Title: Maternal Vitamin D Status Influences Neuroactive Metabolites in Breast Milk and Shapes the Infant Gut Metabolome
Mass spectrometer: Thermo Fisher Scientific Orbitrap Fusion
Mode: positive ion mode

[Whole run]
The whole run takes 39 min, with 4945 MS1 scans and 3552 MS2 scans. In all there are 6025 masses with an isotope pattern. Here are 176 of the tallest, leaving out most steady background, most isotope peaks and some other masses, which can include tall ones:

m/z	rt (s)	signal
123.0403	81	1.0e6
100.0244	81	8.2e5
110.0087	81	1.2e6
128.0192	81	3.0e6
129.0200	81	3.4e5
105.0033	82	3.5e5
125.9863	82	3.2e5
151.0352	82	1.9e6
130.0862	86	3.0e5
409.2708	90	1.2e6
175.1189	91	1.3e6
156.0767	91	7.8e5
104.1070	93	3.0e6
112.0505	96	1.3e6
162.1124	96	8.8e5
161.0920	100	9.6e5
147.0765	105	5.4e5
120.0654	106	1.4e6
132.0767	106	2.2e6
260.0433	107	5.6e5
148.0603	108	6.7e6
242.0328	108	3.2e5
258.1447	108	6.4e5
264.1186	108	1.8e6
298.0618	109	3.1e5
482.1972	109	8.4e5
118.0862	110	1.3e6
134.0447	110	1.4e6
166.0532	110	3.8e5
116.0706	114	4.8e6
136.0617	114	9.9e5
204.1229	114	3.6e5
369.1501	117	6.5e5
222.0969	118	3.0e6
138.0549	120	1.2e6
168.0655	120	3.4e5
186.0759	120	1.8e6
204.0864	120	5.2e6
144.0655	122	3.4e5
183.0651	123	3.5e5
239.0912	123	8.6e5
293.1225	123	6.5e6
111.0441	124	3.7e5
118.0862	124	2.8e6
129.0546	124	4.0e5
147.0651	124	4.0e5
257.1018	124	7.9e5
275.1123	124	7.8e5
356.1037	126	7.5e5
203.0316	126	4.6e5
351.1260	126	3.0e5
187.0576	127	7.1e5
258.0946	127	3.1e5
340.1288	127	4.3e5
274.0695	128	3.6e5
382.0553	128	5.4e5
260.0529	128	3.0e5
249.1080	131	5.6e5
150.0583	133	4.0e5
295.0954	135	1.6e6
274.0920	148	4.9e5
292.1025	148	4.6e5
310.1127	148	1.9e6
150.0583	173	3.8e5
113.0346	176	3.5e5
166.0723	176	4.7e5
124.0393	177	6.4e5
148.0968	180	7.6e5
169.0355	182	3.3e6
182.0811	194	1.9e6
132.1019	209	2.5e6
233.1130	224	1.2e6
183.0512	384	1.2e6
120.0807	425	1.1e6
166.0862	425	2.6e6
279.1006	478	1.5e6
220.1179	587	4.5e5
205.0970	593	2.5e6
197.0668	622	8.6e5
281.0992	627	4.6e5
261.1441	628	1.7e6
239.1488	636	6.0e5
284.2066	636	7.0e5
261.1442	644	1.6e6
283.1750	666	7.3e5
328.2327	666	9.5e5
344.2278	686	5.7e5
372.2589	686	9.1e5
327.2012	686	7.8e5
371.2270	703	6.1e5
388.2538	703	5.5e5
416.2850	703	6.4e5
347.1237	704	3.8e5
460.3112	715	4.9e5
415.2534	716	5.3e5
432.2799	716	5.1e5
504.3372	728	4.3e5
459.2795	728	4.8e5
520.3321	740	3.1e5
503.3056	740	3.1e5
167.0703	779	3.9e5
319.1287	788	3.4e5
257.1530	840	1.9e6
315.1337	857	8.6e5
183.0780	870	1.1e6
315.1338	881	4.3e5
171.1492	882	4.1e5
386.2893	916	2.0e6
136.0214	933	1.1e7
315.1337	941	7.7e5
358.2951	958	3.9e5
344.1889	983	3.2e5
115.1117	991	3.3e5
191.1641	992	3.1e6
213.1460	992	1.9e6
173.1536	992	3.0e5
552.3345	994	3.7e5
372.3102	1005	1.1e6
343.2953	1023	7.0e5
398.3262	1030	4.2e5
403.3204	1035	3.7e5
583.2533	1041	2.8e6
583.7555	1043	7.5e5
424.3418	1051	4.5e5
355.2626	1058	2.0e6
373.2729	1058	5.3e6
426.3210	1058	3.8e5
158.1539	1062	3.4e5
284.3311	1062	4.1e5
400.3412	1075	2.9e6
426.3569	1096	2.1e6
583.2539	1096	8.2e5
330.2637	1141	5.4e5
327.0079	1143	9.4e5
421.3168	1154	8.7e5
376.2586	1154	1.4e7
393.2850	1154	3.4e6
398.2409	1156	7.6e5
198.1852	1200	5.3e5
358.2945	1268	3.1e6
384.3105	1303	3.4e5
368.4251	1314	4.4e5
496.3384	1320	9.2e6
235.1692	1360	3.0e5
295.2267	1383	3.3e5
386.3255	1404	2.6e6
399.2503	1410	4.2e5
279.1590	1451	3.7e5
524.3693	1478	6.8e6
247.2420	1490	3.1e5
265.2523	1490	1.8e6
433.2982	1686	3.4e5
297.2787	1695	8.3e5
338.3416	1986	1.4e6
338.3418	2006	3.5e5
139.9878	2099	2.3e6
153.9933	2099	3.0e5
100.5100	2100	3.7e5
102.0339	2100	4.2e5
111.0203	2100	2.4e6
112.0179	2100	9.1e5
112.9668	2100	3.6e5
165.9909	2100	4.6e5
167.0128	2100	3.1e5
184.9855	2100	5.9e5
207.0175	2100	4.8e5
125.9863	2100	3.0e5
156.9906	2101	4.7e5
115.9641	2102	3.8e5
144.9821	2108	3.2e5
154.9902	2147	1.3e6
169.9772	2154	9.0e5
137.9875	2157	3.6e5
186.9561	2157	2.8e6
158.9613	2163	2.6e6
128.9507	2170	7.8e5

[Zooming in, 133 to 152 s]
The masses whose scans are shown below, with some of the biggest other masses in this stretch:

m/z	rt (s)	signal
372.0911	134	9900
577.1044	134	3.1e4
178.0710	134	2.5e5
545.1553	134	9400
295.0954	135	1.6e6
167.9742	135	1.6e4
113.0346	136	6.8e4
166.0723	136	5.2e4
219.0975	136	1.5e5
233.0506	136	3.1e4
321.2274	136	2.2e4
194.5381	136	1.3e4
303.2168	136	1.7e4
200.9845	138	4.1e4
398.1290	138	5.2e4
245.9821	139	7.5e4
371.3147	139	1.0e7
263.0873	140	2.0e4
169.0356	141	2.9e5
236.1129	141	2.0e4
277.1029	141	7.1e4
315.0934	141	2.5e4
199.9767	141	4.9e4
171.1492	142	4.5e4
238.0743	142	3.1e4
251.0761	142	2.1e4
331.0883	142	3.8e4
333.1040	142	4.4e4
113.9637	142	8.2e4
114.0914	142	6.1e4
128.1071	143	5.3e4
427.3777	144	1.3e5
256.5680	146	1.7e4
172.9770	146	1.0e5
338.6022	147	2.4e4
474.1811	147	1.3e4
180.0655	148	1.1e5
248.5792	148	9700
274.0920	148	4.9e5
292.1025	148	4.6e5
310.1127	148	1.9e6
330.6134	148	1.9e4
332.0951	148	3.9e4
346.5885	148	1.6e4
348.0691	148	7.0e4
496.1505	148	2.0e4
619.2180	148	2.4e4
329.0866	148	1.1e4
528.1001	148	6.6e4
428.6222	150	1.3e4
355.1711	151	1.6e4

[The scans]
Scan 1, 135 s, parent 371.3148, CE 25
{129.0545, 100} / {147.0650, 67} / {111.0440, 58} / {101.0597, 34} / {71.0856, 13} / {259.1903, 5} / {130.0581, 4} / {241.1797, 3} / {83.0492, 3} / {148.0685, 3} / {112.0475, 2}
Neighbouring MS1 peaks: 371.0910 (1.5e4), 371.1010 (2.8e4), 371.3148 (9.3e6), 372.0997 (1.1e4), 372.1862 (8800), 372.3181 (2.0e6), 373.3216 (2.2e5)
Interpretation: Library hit: Di(2-ethylhexyl) adipate; C22H42O4; [M+H]+; C(CCC)C(CC)COC(=O)CCCCC(=O)OCC(CC)CCCC. Class: Lipids and lipid-like molecules / Fatty Acyls.

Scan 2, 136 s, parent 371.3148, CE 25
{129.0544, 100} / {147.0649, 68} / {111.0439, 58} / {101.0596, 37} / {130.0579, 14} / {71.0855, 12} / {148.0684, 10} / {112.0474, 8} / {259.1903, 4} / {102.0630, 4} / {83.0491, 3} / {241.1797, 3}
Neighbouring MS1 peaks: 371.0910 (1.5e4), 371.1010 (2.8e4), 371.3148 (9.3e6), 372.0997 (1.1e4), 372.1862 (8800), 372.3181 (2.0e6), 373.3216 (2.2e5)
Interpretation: Di(2-ethylhexyl) adipate, C22H42O4, [M+H]+, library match (level 2). SMILES CCCCC(CC)COC(=O)CCCCC(=O)OCC(CC)CCCC. Compound class: Lipids and lipid-like molecules > Fatty Acyls.

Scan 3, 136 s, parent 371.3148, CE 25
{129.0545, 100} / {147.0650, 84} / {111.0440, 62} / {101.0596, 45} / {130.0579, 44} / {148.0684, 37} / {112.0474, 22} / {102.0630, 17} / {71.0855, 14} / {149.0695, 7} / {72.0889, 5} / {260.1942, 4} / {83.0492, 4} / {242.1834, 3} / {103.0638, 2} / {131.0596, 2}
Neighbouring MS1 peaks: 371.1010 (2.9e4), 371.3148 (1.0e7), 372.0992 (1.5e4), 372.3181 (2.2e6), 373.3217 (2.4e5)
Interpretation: Level 3: C22H42O4 | [M+H]+ | Di(2-ethylhexyl) adipate or isomer | C(C)CCC(CC)COC(=O)CCCCC(=O)OCC(CC)CCCC. Belongs to Fatty Acyls.

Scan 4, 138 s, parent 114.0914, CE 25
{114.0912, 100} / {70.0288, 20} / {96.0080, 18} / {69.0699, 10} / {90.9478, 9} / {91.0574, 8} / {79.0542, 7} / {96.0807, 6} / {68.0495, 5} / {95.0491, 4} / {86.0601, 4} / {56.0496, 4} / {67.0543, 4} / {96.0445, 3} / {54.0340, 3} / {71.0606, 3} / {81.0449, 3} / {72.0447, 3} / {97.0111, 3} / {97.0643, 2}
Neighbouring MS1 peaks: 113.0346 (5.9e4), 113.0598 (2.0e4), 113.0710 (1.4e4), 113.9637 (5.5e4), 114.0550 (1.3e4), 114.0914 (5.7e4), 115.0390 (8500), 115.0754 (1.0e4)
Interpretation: Ion C6H12NO+, likely [M+H]+ of C6H11NO; structure open. (p = 0.74) The spectrum may be mixed.
Ranked candidates:
- Caprolactam, OC1=NCCCCC1 as [M+H]+: 35%
- 1-imino-4-methylpentan-2-one, CC(C)CC(=O)C=N as [M+H]+: 4%
- Aminocaproic acid, NCCCCCC(=O)O as [M+H-H2O]+: 3%
- 2-hydroxyhexanenitrile, CCCCC(O)C#N as [M+H]+: 3%
- other: 55%

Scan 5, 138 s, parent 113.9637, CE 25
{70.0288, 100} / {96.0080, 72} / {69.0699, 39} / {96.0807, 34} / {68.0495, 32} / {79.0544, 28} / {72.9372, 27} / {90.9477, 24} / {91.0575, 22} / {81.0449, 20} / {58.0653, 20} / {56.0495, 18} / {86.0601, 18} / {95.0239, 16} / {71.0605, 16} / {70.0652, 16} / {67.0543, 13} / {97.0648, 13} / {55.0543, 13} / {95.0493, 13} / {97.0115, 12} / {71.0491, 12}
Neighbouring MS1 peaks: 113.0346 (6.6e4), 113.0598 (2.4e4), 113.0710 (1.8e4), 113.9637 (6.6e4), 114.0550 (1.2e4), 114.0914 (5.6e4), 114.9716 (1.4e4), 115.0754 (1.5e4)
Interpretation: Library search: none. No formula scored well. The spectrum may be mixed.

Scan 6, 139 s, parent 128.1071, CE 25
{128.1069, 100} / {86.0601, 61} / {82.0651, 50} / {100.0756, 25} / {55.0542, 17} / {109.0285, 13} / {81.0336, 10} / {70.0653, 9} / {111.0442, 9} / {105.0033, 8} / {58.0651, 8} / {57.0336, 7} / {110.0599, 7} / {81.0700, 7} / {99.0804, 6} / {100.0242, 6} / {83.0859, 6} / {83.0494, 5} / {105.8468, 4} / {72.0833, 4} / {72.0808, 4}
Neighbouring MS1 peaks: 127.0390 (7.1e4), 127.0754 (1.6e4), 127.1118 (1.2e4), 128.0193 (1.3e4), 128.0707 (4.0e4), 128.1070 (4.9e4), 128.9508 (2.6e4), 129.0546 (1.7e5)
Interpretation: Ion formula C7H14NO+; adduct and structure open. (p = 0.98).
Ranked candidates for C7H15NO2 [M+H-H2O]+:
- 2-Aminoheptanoic acid, CCCCCC(N)C(=O)O: 7%
- 2-amino-4-methylhexanoic acid, CCC(C)CC(N)C(=O)O: 3%
- other: 90%

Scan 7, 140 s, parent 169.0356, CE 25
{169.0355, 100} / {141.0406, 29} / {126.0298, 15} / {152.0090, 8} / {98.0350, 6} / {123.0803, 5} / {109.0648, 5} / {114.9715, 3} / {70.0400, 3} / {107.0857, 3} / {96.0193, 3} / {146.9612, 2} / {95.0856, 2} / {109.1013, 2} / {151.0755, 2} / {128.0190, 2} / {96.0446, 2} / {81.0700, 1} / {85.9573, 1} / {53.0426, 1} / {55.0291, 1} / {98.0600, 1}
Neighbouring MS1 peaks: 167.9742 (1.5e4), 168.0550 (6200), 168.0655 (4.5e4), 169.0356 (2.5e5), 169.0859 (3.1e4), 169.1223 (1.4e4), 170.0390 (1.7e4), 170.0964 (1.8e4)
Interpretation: Likely Uric acid, O=c1[nH]c(=O)c2[nH]c(O)nc2[nH]1 (C5H4N4O3, [M+H]+). (p = 0.85). Class: Imidazopyrimidines.
Ranked candidates for C5H4N4O3 [M+H]+:
- Uric acid, O=c1[nH]c(=O)c2[nH]c(O)nc2[nH]1: 85%
- 2,4-dihydro-1H-pyrazolo[4,3-d]pyrimidine-3,5,7-trione, O=c1[nH]c(=O)c2[nH][nH]c(=O)c2[nH]1: 4%
- other: 11%

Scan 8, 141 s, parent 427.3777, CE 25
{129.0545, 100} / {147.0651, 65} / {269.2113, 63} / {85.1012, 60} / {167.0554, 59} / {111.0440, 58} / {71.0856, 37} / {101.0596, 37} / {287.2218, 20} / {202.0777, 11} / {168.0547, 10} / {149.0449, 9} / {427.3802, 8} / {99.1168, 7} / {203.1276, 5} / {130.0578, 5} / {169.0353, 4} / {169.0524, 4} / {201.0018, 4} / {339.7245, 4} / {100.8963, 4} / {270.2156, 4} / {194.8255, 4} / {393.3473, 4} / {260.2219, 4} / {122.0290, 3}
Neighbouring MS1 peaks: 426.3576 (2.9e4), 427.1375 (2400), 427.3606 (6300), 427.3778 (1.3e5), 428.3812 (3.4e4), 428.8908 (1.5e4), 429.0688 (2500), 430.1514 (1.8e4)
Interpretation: Ion C26H51O4+, likely [M+H]+ of C26H50O4; structure open. (p = 0.99). Class: Fatty Acyls.
Ranked candidates for C26H50O4 [M+H]+:
- bis(8-methylnonyl) hexanedioate, CC(C)CCCCCCCOC(=O)CCCCC(=O)OCCCCCCCC(C)C: 21%
- didecyl hexanedioate, CCCCCCCCCCOC(=O)CCCCC(=O)OCCCCCCCCCC: 5%
- CC(C)CCCC(C)CCOC(=O)CCCCC(=O)OCCC(C)CCCC(C)C (in silico): 4%
- bis(5-methyl-2-propan-2-ylhexyl) hexanedioate, CC(C)CCC(COC(=O)CCCCC(=O)OCC(CCC(C)C)C(C)C)C(C)C: 4%
- bis(2-ethyloctyl) hexanedioate, CCCCCCC(CC)COC(=O)CCCCC(=O)OCC(CC)CCCCCC: 4%
- other: 62%

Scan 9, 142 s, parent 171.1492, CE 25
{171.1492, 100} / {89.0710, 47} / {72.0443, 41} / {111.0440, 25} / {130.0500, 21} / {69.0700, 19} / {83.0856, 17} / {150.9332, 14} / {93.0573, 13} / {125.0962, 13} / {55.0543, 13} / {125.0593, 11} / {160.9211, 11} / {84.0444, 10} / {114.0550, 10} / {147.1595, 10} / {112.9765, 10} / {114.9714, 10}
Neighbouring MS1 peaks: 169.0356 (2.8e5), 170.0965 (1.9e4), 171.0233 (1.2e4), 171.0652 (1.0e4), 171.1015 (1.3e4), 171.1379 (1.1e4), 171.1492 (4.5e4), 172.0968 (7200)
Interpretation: Fragment formulas: 89.0710 C3H9N2O+, 83.0856 C6H11+, 72.0443 C3H6NO+, 69.0700 C5H9+. Ion formula C9H19N2O+; adduct and structure open. (p = 0.93)

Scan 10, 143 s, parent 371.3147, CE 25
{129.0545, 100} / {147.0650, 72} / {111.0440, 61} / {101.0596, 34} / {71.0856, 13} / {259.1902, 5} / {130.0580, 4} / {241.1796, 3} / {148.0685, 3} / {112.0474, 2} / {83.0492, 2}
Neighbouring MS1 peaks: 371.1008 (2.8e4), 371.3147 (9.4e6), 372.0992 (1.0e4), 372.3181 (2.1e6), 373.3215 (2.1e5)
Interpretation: Fragments: 147.0650 C6H11O4+, 129.0545 C6H9O3+. Di(2-ethylhexyl) adipate, C22H42O4, [M+H]+, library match (level 2). SMILES C(CCCC(=O)OCC(CC)CCCC)C(=O)OCC(CC)CCCC. Class: Fatty Acyls.

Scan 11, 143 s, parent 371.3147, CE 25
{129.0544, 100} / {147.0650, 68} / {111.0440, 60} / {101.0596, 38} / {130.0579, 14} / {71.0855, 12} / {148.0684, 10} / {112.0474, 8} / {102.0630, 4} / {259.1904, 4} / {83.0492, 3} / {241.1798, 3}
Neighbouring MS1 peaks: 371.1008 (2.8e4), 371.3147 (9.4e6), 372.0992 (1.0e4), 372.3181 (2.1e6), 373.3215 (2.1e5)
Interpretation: Level 2: Di(2-ethylhexyl) adipate | C22H42O4 | [M+H]+ | CCCCC(CC)COC(=O)CCCCC(=O)OCC(CC)CCCC. (Lipids and lipid-like molecules / Fatty Acyls)

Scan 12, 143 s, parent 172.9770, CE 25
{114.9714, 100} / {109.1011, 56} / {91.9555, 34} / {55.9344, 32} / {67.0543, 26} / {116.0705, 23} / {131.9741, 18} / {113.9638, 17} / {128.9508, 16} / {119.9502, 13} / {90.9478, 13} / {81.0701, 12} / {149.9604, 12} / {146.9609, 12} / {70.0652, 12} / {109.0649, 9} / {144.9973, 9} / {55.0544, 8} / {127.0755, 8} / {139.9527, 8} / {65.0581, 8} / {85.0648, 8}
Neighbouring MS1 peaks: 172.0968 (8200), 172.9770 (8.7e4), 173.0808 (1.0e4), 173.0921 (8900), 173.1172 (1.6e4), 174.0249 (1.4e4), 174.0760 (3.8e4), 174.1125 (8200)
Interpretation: Likely inorganic or metal-containing ion. (p = 0.80)

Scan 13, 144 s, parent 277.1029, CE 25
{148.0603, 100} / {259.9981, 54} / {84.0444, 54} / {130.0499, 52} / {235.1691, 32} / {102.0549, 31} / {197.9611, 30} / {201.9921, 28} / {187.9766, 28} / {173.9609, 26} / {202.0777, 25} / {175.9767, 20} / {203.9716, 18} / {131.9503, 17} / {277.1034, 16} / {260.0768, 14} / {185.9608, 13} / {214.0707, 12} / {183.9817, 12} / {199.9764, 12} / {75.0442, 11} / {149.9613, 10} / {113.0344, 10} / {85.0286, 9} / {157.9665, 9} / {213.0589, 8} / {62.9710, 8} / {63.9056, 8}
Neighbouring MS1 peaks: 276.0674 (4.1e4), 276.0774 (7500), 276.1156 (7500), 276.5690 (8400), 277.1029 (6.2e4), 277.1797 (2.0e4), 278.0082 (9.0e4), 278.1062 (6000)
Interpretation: [M+H]+ of C10H16N2O7; a weak lead is .gamma.-Glutamyl-L-glutamic Acid, NC(CCC(=O)NC(CCC(=O)O)C(=O)O)C(=O)O or something close to it.

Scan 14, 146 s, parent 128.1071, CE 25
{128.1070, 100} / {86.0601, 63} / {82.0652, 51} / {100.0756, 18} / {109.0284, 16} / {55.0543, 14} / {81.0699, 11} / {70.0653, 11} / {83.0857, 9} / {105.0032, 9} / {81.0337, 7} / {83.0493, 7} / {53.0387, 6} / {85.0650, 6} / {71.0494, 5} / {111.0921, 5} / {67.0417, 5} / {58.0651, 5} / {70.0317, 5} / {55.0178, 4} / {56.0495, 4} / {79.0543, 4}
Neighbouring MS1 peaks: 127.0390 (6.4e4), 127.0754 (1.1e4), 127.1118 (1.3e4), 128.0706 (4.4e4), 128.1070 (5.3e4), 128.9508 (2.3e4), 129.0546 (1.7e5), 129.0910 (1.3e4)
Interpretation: Ion formula C7H14NO+; adduct and structure open. (p = 0.99)

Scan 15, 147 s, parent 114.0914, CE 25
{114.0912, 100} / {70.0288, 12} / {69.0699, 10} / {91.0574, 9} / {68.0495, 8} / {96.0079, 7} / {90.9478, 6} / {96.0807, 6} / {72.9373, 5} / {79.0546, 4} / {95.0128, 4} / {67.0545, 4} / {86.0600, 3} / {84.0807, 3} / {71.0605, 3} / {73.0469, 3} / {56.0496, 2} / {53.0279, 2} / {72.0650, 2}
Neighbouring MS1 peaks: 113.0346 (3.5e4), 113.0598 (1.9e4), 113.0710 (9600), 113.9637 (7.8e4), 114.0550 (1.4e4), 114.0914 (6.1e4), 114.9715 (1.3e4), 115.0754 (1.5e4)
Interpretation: Peaks explained: 70.0288 C3H4NO+, 69.0699 C5H9+, 68.0495 C4H6N+. Ion formula C6H12NO+; adduct and structure open. (p = 0.98)

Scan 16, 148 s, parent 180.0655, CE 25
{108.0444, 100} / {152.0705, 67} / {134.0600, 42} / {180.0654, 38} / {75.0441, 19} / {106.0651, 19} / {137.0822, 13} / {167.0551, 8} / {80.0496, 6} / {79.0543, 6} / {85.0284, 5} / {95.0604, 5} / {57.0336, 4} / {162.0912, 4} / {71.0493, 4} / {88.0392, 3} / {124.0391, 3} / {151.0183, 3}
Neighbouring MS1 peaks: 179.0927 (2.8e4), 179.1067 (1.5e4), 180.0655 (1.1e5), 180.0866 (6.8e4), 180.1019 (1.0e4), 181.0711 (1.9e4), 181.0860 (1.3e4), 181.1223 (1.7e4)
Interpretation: Ion formula C9H10NO3+; adduct and structure open. (p = 1.00).
Ranked candidates:
- 2-[2-formyl-5-(hydroxymethyl)pyrrol-1-yl]propanoic acid, CC(C(=O)O)n1c(C=O)ccc1CO as [M+H-H2O]+ (in silico): 13%
- CC1C(=O)OCc2ccc(C=O)n21 as [M+H]+: 11%
- other: 76%

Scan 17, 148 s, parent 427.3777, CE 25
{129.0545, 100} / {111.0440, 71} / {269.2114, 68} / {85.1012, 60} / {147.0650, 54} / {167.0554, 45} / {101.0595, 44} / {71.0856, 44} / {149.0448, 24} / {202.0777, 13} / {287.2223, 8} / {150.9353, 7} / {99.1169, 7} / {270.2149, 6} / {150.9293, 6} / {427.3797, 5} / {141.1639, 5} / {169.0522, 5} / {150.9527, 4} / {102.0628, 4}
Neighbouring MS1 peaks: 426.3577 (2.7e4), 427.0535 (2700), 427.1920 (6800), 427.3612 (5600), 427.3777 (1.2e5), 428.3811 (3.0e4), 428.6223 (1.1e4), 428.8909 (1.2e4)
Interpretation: Ion C26H51O4+, likely [M+H]+ of C26H50O4; structure open. (p = 0.99). Class: Fatty Acyls.
Ranked candidates for C26H50O4 [M+H]+:
- bis(8-methylnonyl) hexanedioate, CC(C)CCCCCCCOC(=O)CCCCC(=O)OCCCCCCCC(C)C: 21%
- didecyl hexanedioate, CCCCCCCCCCOC(=O)CCCCC(=O)OCCCCCCCCCC: 5%
- CC(C)CCCC(C)CCOC(=O)CCCCC(=O)OCCC(C)CCCC(C)C (in silico): 4%
- bis(5-methyl-2-propan-2-ylhexyl) hexanedioate, CC(C)CCC(COC(=O)CCCCC(=O)OCC(CCC(C)C)C(C)C)C(C)C: 4%
- bis(2-ethyloctyl) hexanedioate, CCCCCCC(CC)COC(=O)CCCCC(=O)OCC(CC)CCCCCC: 4%
- other: 62%

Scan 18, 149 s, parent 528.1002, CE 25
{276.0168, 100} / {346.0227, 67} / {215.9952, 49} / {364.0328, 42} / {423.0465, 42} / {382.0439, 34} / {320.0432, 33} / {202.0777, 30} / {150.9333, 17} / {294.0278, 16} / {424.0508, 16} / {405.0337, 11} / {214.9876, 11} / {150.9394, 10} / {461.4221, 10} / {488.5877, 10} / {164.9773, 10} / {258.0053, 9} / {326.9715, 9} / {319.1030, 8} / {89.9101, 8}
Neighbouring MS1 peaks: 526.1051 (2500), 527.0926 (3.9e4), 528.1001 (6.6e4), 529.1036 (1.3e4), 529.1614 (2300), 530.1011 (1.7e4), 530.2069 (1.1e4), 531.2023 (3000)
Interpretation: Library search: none. No formula scored well. Precursor loses C6H10O4 to 382.0439.

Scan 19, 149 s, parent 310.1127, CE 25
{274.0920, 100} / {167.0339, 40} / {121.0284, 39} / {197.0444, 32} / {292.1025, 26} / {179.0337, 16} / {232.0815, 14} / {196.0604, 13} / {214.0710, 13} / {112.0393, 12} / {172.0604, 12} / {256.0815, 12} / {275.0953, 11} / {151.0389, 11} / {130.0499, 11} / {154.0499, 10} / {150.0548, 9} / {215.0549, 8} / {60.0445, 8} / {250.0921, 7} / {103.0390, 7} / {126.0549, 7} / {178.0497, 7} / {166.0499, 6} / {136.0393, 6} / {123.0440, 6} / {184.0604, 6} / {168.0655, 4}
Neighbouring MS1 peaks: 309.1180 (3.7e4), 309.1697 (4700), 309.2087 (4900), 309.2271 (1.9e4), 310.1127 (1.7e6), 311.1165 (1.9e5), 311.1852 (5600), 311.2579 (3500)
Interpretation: Ion C11H20NO9+, likely [M+H]+ of C11H19NO9; structure open. (p = 0.98) Class: Organooxygen compounds.

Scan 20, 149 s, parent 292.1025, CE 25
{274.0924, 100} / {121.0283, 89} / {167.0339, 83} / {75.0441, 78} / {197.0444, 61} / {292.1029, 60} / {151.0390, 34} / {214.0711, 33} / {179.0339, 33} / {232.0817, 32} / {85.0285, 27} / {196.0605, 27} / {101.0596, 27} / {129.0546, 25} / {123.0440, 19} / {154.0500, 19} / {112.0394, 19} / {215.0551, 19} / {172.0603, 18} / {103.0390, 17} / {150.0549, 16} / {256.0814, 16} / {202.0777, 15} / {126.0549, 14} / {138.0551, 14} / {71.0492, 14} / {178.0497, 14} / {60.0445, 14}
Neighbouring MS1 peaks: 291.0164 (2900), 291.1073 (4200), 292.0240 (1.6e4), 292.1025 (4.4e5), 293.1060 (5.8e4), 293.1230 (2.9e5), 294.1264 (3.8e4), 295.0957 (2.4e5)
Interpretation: Comes out with scan 19, and the two masses fit one molecule, C11H19NO9, as [M+H]+ there and [M+H-H2O]+ here. The ion is then C11H18NO8+.

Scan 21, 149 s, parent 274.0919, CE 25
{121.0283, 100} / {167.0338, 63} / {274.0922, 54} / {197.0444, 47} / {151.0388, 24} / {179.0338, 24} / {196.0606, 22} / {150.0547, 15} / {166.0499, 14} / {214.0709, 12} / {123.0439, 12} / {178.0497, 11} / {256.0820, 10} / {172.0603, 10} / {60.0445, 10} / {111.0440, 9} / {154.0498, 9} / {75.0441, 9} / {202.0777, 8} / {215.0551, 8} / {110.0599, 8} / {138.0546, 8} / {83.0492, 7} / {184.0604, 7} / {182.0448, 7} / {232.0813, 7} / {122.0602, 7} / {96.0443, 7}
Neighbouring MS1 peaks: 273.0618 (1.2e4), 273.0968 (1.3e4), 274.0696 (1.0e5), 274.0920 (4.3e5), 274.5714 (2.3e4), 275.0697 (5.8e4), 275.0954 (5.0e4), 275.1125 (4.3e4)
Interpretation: Appears at about the same time as scan 19, and together they fit one molecule, C11H19NO9, as [M+H]+ there and [M+H-2H2O]+ here. So this ion is probably C11H16NO7+.

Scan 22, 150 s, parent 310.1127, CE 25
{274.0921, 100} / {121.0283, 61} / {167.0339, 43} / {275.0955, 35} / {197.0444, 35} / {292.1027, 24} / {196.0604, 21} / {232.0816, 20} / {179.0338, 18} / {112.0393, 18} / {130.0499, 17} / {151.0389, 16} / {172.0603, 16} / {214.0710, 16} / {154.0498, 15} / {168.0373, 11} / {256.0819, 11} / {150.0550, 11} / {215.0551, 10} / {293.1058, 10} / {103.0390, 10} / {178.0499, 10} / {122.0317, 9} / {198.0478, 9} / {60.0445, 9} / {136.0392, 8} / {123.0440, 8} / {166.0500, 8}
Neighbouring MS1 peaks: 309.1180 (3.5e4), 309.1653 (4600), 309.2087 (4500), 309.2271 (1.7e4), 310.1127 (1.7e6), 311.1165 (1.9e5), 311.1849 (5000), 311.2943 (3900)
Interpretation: Neutral formula C11H19NO9 ([M+H]+); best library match N-acetylneuraminate, SMILES CC(O)=NC1C(O)CC(O)(C(=O)O)OC1C(O)C(O)CO. Ambiguous: Aceneuramic acid (CC(=O)NC(C(O)CC(=O)C(=O)O)C(O)C(O)C(O)CO) fits too. Class: Organic oxygen compounds > Organooxygen compounds.

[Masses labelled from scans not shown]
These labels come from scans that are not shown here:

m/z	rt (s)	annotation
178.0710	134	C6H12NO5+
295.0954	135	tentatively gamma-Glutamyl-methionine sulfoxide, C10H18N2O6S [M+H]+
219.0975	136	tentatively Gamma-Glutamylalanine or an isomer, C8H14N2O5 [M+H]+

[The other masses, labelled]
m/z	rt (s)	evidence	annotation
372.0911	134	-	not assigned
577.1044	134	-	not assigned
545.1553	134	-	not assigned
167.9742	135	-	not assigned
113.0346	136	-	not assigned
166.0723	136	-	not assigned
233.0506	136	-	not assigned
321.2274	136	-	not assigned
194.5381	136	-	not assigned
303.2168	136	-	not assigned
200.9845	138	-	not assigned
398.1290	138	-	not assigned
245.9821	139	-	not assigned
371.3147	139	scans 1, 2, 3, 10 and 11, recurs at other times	putatively Di(2-ethylhexyl) adipate, C22H42O4 [M+H]+, usually a lab contaminant (perhaps background, or a peak's tail)
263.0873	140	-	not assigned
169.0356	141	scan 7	likely Uric acid, C5H4N4O3 [M+H]+
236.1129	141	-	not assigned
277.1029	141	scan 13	tentatively .gamma.-Glutamyl-L-glutamic Acid or an isomer, C10H16N2O7 [M+H]+
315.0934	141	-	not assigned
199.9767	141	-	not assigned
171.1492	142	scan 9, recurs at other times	C9H19N2O+ (perhaps background, or a peak's tail)
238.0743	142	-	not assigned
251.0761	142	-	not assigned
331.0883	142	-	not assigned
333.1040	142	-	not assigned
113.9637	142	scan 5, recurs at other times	not assigned (perhaps background, or a peak's tail)
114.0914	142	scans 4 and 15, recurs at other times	probably C6H11NO [M+H]+ (the spectrum may be mixed) (perhaps background, or a peak's tail)
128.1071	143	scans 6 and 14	C7H14NO+
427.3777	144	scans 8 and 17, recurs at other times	probably C26H50O4 [M+H]+ (perhaps background, or a peak's tail)
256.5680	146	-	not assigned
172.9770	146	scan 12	probably an inorganic or metal-containing ion
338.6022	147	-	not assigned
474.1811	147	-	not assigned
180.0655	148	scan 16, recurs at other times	C9H10NO3+ (perhaps background, or a peak's tail)
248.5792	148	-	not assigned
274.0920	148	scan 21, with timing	probably [M+H-2H2O]+ of the molecule that gives 310.1127 (putatively N-acetylneuraminate or an isomer)
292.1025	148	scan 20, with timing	probably [M+H-H2O]+ of the molecule that gives 310.1127 (putatively N-acetylneuraminate or an isomer)
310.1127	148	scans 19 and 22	putatively N-acetylneuraminate or an isomer, C11H19NO9 [M+H]+
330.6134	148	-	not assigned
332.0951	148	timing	probably [M+Na]+ of the molecule that gives 310.1127 (putatively N-acetylneuraminate or an isomer)
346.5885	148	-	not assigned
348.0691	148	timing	probably [M+K]+ of the molecule that gives 310.1127 (putatively N-acetylneuraminate or an isomer)
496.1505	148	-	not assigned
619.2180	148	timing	probably [2M+H]+ of the molecule that gives 310.1127 (putatively N-acetylneuraminate or an isomer)
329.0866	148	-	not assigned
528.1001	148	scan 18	not assigned
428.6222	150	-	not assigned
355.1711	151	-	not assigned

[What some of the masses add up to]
- At 148 s, 6 masses probably come from one molecule, putatively N-acetylneuraminate or an isomer (C11H19NO9): 310.1127 [M+H]+, 332.0951 [M+Na]+, 348.0691 [M+K]+, 292.1025 [M+H-H2O]+, 274.0920 [M+H-2H2O]+ and 619.2180 [2M+H]+.